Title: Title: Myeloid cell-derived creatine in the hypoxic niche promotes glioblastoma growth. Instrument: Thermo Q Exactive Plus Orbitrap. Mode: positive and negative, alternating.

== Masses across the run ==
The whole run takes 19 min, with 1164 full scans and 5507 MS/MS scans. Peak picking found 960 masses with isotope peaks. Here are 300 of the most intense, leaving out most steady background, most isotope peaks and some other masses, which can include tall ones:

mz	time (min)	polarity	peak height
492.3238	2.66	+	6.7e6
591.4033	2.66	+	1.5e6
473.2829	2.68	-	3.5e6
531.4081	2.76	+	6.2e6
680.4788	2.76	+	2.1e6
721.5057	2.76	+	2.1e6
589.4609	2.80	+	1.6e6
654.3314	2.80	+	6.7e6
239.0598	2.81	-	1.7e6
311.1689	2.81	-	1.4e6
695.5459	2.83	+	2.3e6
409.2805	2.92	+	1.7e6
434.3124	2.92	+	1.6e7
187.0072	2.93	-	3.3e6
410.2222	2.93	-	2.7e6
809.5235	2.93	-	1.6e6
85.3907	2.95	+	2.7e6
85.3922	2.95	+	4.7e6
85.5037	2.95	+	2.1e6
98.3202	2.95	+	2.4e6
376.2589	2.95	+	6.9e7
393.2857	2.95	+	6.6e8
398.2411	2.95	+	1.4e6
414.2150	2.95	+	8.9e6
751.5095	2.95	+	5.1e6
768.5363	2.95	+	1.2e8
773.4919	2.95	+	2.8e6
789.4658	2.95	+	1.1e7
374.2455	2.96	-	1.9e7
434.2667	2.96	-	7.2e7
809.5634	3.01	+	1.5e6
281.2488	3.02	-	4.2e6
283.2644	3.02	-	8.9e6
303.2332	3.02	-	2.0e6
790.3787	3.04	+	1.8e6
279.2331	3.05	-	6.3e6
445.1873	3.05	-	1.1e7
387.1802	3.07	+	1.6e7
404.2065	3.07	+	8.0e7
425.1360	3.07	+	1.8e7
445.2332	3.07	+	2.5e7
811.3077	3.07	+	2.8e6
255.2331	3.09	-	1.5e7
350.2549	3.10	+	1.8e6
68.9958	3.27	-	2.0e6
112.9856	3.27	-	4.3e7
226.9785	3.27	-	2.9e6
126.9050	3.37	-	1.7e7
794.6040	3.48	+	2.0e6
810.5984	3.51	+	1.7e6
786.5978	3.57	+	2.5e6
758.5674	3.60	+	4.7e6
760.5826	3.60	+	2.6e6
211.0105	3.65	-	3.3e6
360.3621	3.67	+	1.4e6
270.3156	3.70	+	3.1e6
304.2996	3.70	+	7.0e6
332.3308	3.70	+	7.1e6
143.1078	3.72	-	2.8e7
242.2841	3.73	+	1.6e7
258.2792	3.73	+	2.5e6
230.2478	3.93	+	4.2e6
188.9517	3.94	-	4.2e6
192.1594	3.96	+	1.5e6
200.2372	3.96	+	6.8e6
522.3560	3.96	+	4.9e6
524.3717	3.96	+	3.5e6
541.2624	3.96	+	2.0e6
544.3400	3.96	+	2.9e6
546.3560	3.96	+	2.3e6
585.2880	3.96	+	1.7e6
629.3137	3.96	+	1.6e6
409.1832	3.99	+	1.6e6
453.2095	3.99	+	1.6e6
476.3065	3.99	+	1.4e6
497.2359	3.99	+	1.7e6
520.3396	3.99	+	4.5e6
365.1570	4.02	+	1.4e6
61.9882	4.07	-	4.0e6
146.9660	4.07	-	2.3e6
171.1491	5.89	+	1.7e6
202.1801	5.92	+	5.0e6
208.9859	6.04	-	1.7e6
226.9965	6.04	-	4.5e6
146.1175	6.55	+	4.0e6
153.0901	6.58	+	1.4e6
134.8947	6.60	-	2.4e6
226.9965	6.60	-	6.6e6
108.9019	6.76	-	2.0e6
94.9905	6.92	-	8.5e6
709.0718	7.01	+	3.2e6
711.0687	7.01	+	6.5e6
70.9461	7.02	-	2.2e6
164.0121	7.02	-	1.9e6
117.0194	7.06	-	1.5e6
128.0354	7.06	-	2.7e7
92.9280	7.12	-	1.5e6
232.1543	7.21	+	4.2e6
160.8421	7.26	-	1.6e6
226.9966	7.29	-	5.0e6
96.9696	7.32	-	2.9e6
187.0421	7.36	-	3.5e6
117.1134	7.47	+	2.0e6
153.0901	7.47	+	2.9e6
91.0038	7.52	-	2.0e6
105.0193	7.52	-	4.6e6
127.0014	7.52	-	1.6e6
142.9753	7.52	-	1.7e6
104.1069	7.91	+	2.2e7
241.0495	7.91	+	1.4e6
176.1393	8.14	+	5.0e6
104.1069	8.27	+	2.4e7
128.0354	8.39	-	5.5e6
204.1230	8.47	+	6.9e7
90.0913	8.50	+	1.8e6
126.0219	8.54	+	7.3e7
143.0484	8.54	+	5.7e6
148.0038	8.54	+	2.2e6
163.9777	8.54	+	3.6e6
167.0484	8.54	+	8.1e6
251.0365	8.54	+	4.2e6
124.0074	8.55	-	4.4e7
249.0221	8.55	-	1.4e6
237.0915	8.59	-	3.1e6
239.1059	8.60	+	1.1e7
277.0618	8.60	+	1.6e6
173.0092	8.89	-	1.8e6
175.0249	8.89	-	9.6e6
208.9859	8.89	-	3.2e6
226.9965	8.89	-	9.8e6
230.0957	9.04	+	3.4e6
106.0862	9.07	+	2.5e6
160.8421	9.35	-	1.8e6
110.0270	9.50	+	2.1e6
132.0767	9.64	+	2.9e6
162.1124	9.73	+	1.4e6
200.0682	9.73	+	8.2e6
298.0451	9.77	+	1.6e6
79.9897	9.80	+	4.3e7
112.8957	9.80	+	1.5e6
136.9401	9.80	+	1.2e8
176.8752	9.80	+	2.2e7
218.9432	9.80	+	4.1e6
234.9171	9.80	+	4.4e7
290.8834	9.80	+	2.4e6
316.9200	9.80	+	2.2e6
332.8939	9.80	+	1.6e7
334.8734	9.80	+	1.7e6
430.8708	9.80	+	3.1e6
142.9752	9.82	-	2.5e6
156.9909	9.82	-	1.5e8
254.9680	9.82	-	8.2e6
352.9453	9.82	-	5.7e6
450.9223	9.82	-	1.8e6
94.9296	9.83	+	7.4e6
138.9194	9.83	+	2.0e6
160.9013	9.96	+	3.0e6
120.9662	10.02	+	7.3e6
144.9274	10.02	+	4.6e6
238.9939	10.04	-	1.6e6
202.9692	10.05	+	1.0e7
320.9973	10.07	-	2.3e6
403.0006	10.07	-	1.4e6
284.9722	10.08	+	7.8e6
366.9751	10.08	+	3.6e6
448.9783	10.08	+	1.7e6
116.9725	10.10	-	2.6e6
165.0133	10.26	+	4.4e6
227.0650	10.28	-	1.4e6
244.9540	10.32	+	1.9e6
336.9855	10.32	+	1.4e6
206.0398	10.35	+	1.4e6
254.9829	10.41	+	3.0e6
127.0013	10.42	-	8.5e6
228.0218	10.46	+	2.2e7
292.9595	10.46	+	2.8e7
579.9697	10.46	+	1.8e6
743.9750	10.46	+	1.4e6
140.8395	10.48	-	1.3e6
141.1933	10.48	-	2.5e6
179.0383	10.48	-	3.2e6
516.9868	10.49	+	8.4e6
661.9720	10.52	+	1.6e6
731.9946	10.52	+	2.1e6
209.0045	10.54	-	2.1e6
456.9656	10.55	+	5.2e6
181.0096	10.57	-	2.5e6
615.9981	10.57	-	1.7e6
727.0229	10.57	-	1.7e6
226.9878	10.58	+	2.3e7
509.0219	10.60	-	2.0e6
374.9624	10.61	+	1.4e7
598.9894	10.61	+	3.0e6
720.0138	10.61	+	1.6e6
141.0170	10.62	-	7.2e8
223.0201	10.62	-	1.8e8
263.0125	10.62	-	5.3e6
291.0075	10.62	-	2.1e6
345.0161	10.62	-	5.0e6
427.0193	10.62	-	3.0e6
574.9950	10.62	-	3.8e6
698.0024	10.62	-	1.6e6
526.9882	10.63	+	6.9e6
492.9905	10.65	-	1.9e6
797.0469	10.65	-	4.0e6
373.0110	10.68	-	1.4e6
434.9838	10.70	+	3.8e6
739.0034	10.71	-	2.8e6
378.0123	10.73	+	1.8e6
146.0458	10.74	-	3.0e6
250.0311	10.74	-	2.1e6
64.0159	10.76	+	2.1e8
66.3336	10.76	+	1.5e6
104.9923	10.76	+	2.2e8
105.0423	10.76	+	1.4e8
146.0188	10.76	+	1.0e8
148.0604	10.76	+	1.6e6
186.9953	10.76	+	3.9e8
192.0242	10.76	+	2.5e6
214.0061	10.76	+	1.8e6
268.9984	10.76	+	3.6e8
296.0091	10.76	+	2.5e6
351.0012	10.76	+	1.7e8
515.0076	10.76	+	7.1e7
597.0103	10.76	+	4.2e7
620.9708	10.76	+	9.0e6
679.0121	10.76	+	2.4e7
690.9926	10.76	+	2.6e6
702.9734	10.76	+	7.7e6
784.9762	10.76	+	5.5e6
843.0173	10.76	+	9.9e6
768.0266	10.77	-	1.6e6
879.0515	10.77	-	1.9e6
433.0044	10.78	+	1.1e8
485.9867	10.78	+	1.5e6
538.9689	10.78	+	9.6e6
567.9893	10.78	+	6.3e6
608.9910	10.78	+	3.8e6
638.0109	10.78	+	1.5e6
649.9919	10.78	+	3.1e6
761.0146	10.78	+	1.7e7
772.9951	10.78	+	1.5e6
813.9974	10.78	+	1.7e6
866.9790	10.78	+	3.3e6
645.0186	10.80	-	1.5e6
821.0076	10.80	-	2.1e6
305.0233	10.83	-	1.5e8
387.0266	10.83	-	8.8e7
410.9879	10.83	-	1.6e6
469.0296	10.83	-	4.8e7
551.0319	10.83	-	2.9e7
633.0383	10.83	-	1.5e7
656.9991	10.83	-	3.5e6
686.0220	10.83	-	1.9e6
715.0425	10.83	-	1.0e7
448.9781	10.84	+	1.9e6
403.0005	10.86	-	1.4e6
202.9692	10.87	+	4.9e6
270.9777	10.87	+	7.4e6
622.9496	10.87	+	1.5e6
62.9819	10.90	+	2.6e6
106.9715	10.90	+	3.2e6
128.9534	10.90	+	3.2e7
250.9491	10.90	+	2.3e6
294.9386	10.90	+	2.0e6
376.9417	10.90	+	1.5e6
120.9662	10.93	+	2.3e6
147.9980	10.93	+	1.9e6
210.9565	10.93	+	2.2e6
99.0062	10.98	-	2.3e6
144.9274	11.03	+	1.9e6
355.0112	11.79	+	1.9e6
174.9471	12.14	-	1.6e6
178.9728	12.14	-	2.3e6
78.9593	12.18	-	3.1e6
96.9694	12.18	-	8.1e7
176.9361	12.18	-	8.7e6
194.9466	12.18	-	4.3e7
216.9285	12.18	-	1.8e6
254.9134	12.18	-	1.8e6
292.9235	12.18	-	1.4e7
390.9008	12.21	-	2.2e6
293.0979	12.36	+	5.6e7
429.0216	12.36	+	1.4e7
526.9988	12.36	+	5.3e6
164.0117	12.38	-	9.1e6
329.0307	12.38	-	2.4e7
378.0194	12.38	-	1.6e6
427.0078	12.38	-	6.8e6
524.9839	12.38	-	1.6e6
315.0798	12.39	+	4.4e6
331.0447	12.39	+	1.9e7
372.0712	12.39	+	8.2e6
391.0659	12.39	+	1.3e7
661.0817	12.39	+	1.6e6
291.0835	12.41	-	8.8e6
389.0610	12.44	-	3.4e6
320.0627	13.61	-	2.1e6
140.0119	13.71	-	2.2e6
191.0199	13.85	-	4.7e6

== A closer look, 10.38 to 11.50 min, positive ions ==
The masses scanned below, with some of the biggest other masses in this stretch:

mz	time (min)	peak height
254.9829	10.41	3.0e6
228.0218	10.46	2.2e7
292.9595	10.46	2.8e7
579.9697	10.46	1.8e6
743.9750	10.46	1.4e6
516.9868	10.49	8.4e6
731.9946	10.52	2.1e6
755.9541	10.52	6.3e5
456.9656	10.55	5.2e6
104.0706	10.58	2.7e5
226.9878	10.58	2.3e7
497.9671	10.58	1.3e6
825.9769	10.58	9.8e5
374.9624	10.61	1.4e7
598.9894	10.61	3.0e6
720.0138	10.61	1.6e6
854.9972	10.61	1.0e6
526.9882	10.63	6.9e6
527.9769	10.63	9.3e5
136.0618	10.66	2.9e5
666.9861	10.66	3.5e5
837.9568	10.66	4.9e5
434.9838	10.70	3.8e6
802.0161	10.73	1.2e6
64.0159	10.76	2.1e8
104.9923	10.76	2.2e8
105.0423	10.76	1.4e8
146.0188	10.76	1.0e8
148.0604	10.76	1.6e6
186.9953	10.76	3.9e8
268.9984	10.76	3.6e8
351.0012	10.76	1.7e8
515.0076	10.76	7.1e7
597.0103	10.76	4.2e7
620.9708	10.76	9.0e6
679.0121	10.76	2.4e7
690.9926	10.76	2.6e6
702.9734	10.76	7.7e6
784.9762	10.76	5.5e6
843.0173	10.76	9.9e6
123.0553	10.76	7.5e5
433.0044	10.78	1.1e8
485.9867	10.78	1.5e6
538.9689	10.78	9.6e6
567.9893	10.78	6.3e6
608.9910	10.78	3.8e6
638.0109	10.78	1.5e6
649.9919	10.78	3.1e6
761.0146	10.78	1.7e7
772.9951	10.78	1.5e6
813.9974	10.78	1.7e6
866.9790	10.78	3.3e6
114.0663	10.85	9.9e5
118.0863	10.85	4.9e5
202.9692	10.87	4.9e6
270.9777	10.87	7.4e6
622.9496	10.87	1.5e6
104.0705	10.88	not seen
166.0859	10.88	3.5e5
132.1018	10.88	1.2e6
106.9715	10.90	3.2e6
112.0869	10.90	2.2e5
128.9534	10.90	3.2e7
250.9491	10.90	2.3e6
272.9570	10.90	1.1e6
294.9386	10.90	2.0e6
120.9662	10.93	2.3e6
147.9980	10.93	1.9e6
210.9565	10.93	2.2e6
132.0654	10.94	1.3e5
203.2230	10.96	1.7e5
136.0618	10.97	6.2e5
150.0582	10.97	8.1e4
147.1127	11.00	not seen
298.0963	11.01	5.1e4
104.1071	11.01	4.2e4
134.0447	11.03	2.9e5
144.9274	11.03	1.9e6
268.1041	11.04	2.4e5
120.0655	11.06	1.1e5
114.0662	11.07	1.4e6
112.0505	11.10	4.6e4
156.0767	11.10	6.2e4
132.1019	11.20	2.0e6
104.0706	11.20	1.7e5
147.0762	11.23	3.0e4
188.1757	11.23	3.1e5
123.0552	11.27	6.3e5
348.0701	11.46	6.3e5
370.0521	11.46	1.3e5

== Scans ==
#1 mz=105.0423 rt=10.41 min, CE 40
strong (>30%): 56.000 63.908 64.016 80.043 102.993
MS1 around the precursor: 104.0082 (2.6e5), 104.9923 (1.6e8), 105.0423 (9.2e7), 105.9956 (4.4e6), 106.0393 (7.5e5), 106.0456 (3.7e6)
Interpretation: Ion formula probably C4H6N2Na+. Much of the strong signal is not assigned to this ion. The spectrum may be mixed.

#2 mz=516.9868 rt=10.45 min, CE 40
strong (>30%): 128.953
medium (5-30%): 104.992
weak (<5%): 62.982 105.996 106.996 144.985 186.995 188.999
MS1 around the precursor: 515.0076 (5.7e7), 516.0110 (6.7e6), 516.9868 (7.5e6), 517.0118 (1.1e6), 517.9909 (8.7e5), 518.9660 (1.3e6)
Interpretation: Reads as inorganic or metal-containing ion.

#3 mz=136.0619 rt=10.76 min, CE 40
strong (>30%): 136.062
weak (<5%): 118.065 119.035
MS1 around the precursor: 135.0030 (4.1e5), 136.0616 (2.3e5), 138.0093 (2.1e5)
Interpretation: Ion formula C5H6N5+; adduct and structure open. A better scan would help confirm this.
Assigned peaks: m/z 119.035 C5H3N4+ | m/z 136.062 C5H6N5+ precursor

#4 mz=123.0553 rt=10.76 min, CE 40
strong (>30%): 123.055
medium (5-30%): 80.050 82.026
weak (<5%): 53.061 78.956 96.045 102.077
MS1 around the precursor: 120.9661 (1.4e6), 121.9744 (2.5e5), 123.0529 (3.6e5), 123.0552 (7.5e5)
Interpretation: Ion formula C6H7N2O+; adduct and structure open.
Assigned peaks: m/z 80.050 C5H6N+ | m/z 96.045 C5H6NO+ | m/z 123.055 C6H7N2O+ precursor

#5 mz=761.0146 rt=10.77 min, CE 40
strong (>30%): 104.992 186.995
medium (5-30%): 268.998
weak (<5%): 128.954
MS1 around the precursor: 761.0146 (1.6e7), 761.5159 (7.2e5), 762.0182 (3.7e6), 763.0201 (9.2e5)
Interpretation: Likely salt cluster ion: C18H27O18Na10+.

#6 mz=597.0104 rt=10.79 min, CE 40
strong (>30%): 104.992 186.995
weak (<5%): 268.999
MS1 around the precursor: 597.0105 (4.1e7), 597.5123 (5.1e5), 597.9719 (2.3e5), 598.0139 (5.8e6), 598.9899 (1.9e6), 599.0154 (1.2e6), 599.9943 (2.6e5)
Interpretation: Likely salt cluster ion: C14H21O14Na8+.

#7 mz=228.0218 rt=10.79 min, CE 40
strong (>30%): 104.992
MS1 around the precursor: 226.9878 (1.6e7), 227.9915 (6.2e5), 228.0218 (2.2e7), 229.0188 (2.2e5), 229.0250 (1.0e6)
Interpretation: Likely salt cluster ion: C6H9NO4Na3+. A better scan would help confirm this.

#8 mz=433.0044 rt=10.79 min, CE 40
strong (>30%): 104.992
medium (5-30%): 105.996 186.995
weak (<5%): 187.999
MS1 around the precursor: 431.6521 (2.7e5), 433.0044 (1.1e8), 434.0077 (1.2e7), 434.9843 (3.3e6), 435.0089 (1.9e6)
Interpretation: Likely salt cluster ion: C10H15O10Na6+.

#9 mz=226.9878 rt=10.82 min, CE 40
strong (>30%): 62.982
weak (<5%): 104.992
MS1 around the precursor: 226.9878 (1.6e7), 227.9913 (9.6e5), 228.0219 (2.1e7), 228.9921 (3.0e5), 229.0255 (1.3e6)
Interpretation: Likely salt cluster ion: C4H7O5Na4+.

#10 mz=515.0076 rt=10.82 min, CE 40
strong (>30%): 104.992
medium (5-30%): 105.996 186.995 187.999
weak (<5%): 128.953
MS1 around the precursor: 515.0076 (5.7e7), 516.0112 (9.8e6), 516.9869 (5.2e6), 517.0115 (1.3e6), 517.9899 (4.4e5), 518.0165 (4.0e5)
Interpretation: Likely salt cluster ion: C12H18O12Na7+. A better scan would help confirm this.

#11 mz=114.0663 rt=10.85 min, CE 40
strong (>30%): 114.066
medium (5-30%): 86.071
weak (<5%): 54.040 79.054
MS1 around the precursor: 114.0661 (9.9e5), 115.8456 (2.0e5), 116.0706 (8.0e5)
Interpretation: Likely formula C4H7N3O ([M+H]+, ion C4H8N3O+).
Assigned peaks: m/z 86.071 C3H8N3+ | m/z 114.066 C4H8N3O+ precursor
Ranked candidates for C4H7N3O [M+H]+: 11% Creatinine, CN1CC(=O)NC1=N | 89% other

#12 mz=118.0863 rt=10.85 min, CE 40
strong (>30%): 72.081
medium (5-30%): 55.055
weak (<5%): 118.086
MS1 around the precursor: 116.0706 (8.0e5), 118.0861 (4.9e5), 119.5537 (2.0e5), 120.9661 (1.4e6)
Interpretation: Ion formula C5H12NO2+; adduct and structure open. Class: Carboxylic acids and derivatives.
Assigned peaks: m/z 55.055 C4H7+ | m/z 72.081 C4H10N+ | m/z 118.086 C5H12NO2+ precursor

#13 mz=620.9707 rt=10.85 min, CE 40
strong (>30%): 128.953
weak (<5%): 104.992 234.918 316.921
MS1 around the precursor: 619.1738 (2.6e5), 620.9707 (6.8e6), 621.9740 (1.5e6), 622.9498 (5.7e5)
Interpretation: Reads as inorganic or metal-containing ion.

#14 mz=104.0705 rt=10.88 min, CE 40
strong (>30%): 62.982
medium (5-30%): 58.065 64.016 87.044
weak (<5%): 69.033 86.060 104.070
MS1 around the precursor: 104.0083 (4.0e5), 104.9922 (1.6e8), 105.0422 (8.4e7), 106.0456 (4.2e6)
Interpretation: Likely formula C4H9NO2 ([M+H]+, ion C4H10NO2+). Much of the strong signal is not assigned to this ion.

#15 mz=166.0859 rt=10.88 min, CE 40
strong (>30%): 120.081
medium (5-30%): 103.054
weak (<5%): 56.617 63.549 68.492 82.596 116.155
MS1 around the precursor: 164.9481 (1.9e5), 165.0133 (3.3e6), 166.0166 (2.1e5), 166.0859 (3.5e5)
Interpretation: Ion formula C9H12NO2+; adduct and structure open.
Assigned peaks: m/z 103.054 C8H7+ | m/z 120.081 C8H10N+
Ranked candidates for C9H11NO2 [M+H]+: 36% Phenylalanine, NC(Cc1ccccc1)C(=O)O | 64% other

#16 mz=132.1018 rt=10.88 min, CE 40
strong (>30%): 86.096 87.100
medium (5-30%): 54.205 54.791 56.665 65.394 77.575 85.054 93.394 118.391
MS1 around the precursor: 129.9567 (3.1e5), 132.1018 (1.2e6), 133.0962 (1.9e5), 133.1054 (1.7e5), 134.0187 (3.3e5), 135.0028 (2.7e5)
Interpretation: Likely formula C6H13NO2 ([M+H]+, ion C6H14NO2+). Much of the strong signal is not assigned to this ion.

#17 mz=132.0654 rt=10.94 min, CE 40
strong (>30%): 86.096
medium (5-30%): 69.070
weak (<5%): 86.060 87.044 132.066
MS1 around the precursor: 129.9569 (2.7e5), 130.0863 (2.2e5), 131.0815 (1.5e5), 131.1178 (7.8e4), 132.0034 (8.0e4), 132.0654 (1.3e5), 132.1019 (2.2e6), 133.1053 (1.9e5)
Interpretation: Ion formula probably C5H10NO3+. The call may need more than this one scan. Much of the strong signal is not assigned to this ion. The spectrum may be mixed.

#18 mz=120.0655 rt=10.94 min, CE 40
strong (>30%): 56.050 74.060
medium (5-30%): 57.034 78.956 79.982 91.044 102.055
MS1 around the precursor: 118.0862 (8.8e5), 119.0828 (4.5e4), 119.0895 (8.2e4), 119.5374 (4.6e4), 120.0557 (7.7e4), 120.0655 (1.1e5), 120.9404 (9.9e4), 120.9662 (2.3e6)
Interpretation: Likely formula C4H9NO3 ([M+H]+, ion C4H10NO3+). Class: Carboxylic acids and derivatives.
Assigned peaks: m/z 56.050 C3H6N+ | m/z 57.034 C3H5O+ | m/z 74.060 C3H8NO+ | m/z 102.055 C4H8NO2+
Ranked candidates for C4H9NO3 [M+H]+: 16% threonine, CC(O)C(N)C(=O)O | 84% other

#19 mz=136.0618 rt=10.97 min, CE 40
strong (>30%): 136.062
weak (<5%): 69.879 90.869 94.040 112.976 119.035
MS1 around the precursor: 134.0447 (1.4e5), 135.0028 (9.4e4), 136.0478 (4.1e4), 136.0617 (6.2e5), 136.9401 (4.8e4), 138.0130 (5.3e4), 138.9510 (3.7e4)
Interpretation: Ion formula C5H6N5+; adduct and structure open.
Assigned peaks: m/z 94.040 C4H4N3+ | m/z 119.035 C5H3N4+ | m/z 136.062 C5H6N5+ precursor

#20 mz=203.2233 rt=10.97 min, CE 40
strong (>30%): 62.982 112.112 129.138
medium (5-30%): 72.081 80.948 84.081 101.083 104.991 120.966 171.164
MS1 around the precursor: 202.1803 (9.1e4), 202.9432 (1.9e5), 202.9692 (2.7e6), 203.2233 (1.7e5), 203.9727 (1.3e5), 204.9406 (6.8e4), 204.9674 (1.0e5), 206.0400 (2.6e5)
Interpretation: [M+H]+ of C10H26N4; best candidate, uncertain: Spermine, NCCCNCCCCNCCCN. Much of the strong signal is not assigned to this ion. The spectrum may be mixed.

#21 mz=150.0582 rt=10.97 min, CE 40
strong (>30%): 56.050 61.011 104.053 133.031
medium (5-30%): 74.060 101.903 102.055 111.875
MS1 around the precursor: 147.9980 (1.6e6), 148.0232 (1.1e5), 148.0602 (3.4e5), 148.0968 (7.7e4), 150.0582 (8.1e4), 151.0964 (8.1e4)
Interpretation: Methionine, C5H11NO2S, [M+H]+, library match (level 2). SMILES CSCCC(N)C(=O)O.
Assigned peaks: m/z 56.050 C3H6N+ | m/z 61.011 C2H5S+ | m/z 74.060 C3H8NO+ | m/z 102.055 C4H8NO2+ | m/z 104.053 C4H10NS+ | m/z 133.031 C5H9O2S+

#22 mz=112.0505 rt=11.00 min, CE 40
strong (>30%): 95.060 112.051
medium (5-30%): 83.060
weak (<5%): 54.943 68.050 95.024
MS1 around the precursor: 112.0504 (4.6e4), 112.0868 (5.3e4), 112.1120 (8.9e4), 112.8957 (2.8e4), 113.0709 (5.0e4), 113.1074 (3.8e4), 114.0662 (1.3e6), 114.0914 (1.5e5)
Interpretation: Likely formula C4H5N3O ([M+H]+, ion C4H6N3O+). The spectrum may be mixed.

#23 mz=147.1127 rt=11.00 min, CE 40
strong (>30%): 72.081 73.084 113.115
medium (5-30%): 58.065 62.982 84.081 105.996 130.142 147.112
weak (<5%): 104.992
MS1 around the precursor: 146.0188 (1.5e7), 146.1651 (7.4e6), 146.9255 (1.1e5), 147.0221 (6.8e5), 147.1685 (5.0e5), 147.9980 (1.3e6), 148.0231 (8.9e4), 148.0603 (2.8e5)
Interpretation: Ion formula C6H15N2O2+; adduct and structure open. Much of the strong signal is not assigned to this ion.

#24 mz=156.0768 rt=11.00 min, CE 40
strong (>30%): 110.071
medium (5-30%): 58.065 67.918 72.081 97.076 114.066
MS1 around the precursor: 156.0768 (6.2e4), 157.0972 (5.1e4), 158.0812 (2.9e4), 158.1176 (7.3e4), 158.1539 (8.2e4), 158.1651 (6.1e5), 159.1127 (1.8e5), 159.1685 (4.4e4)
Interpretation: [M+H]+ of C6H9N3O2, probably histidine, NC(Cc1c[nH]cn1)C(=O)O. Class: Carboxylic acids and derivatives.
Assigned peaks: m/z 58.065 C3H8N+ | m/z 72.081 C4H10N+ | m/z 97.076 C5H9N2+ | m/z 110.071 C5H8N3+ histidine immonium | m/z 114.066 C4H8N3O+
Ranked candidates for C6H9N3O2 [M+H]+: 85% histidine, NC(Cc1c[nH]cn1)C(=O)O | 15% other

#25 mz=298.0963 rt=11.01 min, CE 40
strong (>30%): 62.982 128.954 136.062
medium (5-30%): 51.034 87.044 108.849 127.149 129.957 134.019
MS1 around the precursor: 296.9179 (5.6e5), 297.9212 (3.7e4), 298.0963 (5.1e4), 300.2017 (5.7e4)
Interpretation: [M+H]+ of C11H15N5O3S; probably 5'-methylthioadenosine, CSCC1OC(n2cnc3c(N)ncnc32)C(O)C1O or a near isomer. A better scan would help confirm this.
Assigned peaks: m/z 87.044 C4H7O2+ | m/z 134.019 C8H6S+• | m/z 136.062 C5H6N5+
Ranked candidates for C11H15N5O3S [M+H]+: 40% 5'-methylthioadenosine, CSCC1OC(n2cnc3c(N)ncnc32)C(O)C1O | 60% other

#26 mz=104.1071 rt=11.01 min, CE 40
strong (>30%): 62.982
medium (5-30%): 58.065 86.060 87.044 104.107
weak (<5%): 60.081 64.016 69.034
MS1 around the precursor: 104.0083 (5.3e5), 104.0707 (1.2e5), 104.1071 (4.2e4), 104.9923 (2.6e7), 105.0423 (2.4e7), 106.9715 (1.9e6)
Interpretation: Ion formula C5H14NO+; adduct and structure open. Much of the strong signal is not assigned to this ion. The spectrum may be mixed.

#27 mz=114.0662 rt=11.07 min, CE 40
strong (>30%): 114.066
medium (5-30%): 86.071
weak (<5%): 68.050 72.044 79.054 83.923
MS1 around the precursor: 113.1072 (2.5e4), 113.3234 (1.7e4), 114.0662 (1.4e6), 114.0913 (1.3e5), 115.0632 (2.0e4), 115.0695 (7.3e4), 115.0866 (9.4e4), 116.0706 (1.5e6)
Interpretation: Likely formula C4H7N3O ([M+H]+, ion C4H8N3O+).
Assigned peaks: m/z 72.044 C3H6NO+ | m/z 86.071 C3H8N3+ | m/z 114.066 C4H8N3O+ precursor
Ranked candidates for C4H7N3O [M+H]+: 14% Creatinine, Cn1cc(O)nc1N | 86% other

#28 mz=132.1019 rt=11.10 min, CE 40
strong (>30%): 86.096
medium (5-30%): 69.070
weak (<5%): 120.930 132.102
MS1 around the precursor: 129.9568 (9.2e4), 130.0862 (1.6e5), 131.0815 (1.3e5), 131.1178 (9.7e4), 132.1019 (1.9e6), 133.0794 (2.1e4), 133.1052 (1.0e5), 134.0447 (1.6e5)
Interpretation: Likely formula C6H13NO2 ([M+H]+, ion C6H14NO2+).
Assigned peaks: m/z 69.070 C5H9+ | m/z 86.096 C5H12N+ | m/z 132.102 C6H14NO2+ precursor
Ranked candidates for C6H13NO2 [M+H]+: 16% Leucine, CC(C)CC(N)C(=O)O | 10% Isoleucine, CCC(C)C(N)C(=O)O | 4% Norleucine, CCCCC(N)C(=O)O | 70% other

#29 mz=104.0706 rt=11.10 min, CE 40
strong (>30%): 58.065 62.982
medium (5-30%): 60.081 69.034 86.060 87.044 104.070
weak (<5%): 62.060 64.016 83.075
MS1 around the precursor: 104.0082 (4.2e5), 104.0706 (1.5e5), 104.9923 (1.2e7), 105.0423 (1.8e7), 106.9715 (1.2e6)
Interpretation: Ion formula C4H10NO2+; adduct and structure open. A better scan would help confirm this. The spectrum may be mixed.

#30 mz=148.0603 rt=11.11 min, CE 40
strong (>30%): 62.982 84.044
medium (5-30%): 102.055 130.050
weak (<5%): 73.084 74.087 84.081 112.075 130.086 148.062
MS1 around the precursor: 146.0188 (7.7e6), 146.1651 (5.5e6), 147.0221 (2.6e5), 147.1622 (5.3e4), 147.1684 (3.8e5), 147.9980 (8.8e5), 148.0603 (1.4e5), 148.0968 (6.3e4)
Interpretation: Ion formula C5H10NO4+; adduct and structure open. Much of the strong signal is not assigned to this ion. The spectrum may be mixed.

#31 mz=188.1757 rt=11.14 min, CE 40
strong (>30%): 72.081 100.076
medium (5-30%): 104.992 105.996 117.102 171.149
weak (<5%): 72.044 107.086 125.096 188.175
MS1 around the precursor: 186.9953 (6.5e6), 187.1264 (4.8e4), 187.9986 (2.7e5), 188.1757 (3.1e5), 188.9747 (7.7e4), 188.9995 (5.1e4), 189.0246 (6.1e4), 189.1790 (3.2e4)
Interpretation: [M+H]+ of C9H21N3O; probably N8-Acetylspermidine, CC(=O)NCCCCNCCCN or a near isomer. Class: Carboximidic acids and derivatives. The spectrum may be mixed.
Assigned peaks: m/z 72.081 C4H10N+ | m/z 100.076 C5H10NO+ | m/z 117.102 C5H13N2O+ | m/z 171.149 C9H19N2O+ | m/z 188.175 C9H22N3O+ precursor

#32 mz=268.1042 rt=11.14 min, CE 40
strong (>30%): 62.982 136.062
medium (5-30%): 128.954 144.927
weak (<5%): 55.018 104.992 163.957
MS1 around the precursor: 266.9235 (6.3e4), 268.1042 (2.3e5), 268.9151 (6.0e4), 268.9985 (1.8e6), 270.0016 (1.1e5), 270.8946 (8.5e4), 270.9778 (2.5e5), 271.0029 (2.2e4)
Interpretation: Tentatively Adenosine, Nc1ncnc2c1ncn2C1OC(CO)C(O)C1O or a related isomer (C10H13N5O4, [M+H]+). A better scan would help confirm this.
Assigned peaks: m/z 136.062 C5H6N5+
Ranked candidates for C10H13N5O4 [M+H]+: 29% Adenosine, Nc1ncnc2c1ncn2C1OC(CO)C(O)C1O | 71% other

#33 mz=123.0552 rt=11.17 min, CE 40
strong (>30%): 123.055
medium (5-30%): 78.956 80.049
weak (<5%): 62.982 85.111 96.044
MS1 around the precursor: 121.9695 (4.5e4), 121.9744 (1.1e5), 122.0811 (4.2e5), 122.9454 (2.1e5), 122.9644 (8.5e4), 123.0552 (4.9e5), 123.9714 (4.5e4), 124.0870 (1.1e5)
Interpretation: Likely formula C6H6N2O ([M+H]+, ion C6H7N2O+).

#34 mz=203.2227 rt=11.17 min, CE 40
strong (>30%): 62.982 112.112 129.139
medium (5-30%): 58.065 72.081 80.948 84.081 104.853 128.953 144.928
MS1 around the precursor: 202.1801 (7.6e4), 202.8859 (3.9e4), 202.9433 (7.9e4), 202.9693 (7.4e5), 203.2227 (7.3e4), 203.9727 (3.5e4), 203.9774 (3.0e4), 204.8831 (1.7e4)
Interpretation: [M+H]+ of C10H26N4; best candidate, uncertain: Spermine, NCCCNCCCCNCCCN. Much of the strong signal is not assigned to this ion. The spectrum may be mixed.

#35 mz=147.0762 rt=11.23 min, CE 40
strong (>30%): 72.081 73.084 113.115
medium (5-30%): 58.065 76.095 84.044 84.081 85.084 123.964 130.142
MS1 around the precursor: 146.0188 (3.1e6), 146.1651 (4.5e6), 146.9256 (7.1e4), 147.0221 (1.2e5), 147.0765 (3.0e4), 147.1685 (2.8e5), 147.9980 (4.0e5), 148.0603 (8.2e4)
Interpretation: Tentatively Glutamine, NC(=O)CCC(N)C(=O)O or a related isomer (C5H10N2O3, [M+H]+). Much of the strong signal is not assigned to this ion. The spectrum may be mixed.

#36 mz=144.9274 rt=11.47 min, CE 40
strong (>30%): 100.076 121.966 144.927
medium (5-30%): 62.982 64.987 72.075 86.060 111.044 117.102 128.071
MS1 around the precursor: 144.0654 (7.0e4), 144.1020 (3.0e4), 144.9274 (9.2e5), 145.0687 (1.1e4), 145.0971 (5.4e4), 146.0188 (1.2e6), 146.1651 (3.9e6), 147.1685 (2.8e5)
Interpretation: No confident formula. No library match.

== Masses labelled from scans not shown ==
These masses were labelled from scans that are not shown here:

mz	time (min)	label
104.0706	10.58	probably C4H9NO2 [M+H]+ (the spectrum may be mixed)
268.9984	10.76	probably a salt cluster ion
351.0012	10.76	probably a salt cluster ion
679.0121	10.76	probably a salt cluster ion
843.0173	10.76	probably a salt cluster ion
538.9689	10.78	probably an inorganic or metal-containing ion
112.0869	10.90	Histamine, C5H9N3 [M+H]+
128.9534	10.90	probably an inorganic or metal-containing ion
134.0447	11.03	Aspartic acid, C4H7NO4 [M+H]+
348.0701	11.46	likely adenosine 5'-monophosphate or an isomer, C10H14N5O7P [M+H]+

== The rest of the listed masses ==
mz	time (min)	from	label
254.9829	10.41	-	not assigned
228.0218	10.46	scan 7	probably a salt cluster ion
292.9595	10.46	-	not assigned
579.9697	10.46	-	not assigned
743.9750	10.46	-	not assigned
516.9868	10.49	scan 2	probably an inorganic or metal-containing ion
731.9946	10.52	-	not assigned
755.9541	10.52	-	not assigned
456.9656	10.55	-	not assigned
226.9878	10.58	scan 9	probably a salt cluster ion
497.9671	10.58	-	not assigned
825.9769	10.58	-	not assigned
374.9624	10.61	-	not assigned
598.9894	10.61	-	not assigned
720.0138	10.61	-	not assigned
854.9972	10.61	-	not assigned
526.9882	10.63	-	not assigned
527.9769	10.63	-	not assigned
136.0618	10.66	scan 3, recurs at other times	probably C5H6N5+ (perhaps background, or a peak's tail)
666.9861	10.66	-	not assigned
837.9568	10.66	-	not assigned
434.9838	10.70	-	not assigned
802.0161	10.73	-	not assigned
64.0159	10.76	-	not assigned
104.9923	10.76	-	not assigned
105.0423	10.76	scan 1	tentatively C4H6N2Na+ (the spectrum may be mixed)
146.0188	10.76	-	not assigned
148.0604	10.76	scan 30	probably C5H10NO4+ (the spectrum may be mixed)
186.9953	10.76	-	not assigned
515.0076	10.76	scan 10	probably a salt cluster ion
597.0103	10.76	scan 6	probably a salt cluster ion
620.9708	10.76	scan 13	probably an inorganic or metal-containing ion
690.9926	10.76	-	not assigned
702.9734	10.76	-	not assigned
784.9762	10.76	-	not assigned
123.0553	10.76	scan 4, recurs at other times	C6H7N2O+ (perhaps background, or a peak's tail)
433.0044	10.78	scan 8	probably a salt cluster ion
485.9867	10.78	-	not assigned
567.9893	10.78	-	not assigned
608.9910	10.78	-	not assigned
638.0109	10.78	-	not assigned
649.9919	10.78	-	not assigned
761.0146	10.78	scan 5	probably a salt cluster ion
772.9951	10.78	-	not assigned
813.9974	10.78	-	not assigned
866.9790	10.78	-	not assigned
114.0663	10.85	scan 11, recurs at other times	probably C4H7N3O [M+H]+ (perhaps background, or a peak's tail)
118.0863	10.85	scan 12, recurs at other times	C5H12NO2+ (perhaps background, or a peak's tail)
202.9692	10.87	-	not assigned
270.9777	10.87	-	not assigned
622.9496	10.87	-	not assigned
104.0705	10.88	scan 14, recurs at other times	probably C4H9NO2 [M+H]+ (the spectrum may be mixed) (not in the survey scan, so doubtful) (perhaps background, or a peak's tail)
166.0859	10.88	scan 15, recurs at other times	C9H12NO2+ (perhaps background, or a peak's tail)
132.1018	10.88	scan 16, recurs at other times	probably C6H13NO2 [M+H]+ (the spectrum may be mixed) (perhaps background, or a peak's tail)
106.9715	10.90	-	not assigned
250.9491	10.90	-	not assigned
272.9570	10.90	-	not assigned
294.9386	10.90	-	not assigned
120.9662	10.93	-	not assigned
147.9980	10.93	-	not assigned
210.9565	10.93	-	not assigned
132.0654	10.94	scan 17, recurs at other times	tentatively C5H10NO3+ (the spectrum may be mixed) (perhaps background, or a peak's tail)
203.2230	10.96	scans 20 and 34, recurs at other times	tentatively Spermine, C10H26N4 [M+H]+ (the spectrum may be mixed) (perhaps background, or a peak's tail)
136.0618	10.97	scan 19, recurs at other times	C5H6N5+ (perhaps background, or a peak's tail)
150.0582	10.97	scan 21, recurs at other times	putatively Methionine, C5H11NO2S [M+H]+ (perhaps background, or a peak's tail)
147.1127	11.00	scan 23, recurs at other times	probably C6H15N2O2+ (the spectrum may be mixed) (not in the survey scan, so doubtful) (perhaps background, or a peak's tail)
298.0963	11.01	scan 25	likely 5'-methylthioadenosine or an isomer, C11H15N5O3S [M+H]+
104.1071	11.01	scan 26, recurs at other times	probably C5H14NO+ (the spectrum may be mixed) (perhaps background, or a peak's tail)
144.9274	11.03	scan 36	not assigned
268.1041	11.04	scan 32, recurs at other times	tentatively Adenosine or an isomer, C10H13N5O4 [M+H]+ (perhaps background, or a peak's tail)
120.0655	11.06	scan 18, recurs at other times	probably C4H9NO3 [M+H]+ (perhaps background, or a peak's tail)
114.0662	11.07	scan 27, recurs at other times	probably C4H7N3O [M+H]+ (perhaps background, or a peak's tail)
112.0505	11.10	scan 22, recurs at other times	probably C4H5N3O [M+H]+ (the spectrum may be mixed) (perhaps background, or a peak's tail)
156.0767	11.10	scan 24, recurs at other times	likely histidine, C6H9N3O2 [M+H]+ (perhaps background, or a peak's tail)
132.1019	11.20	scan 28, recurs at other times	probably C6H13NO2 [M+H]+ (perhaps background, or a peak's tail)
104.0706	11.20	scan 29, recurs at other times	probably C4H10NO2+ (the spectrum may be mixed) (perhaps background, or a peak's tail)
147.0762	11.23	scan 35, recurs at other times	tentatively Glutamine or an isomer, C5H10N2O3 [M+H]+ (the spectrum may be mixed) (perhaps background, or a peak's tail)
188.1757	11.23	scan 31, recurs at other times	likely N8-Acetylspermidine or an isomer, C9H21N3O [M+H]+ (the spectrum may be mixed) (perhaps background, or a peak's tail)
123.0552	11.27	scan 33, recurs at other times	probably C6H6N2O [M+H]+ (perhaps background, or a peak's tail)
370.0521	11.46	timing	probably [M+Na]+ of the molecule that gives 348.0701 (likely adenosine 5'-monophosphate or an isomer)

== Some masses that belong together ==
- At 11.46 min, 2 masses probably come from one molecule, likely adenosine 5'-monophosphate or an isomer (C10H14N5O7P): 348.0701 [M+H]+ and 370.0521 [M+Na]+.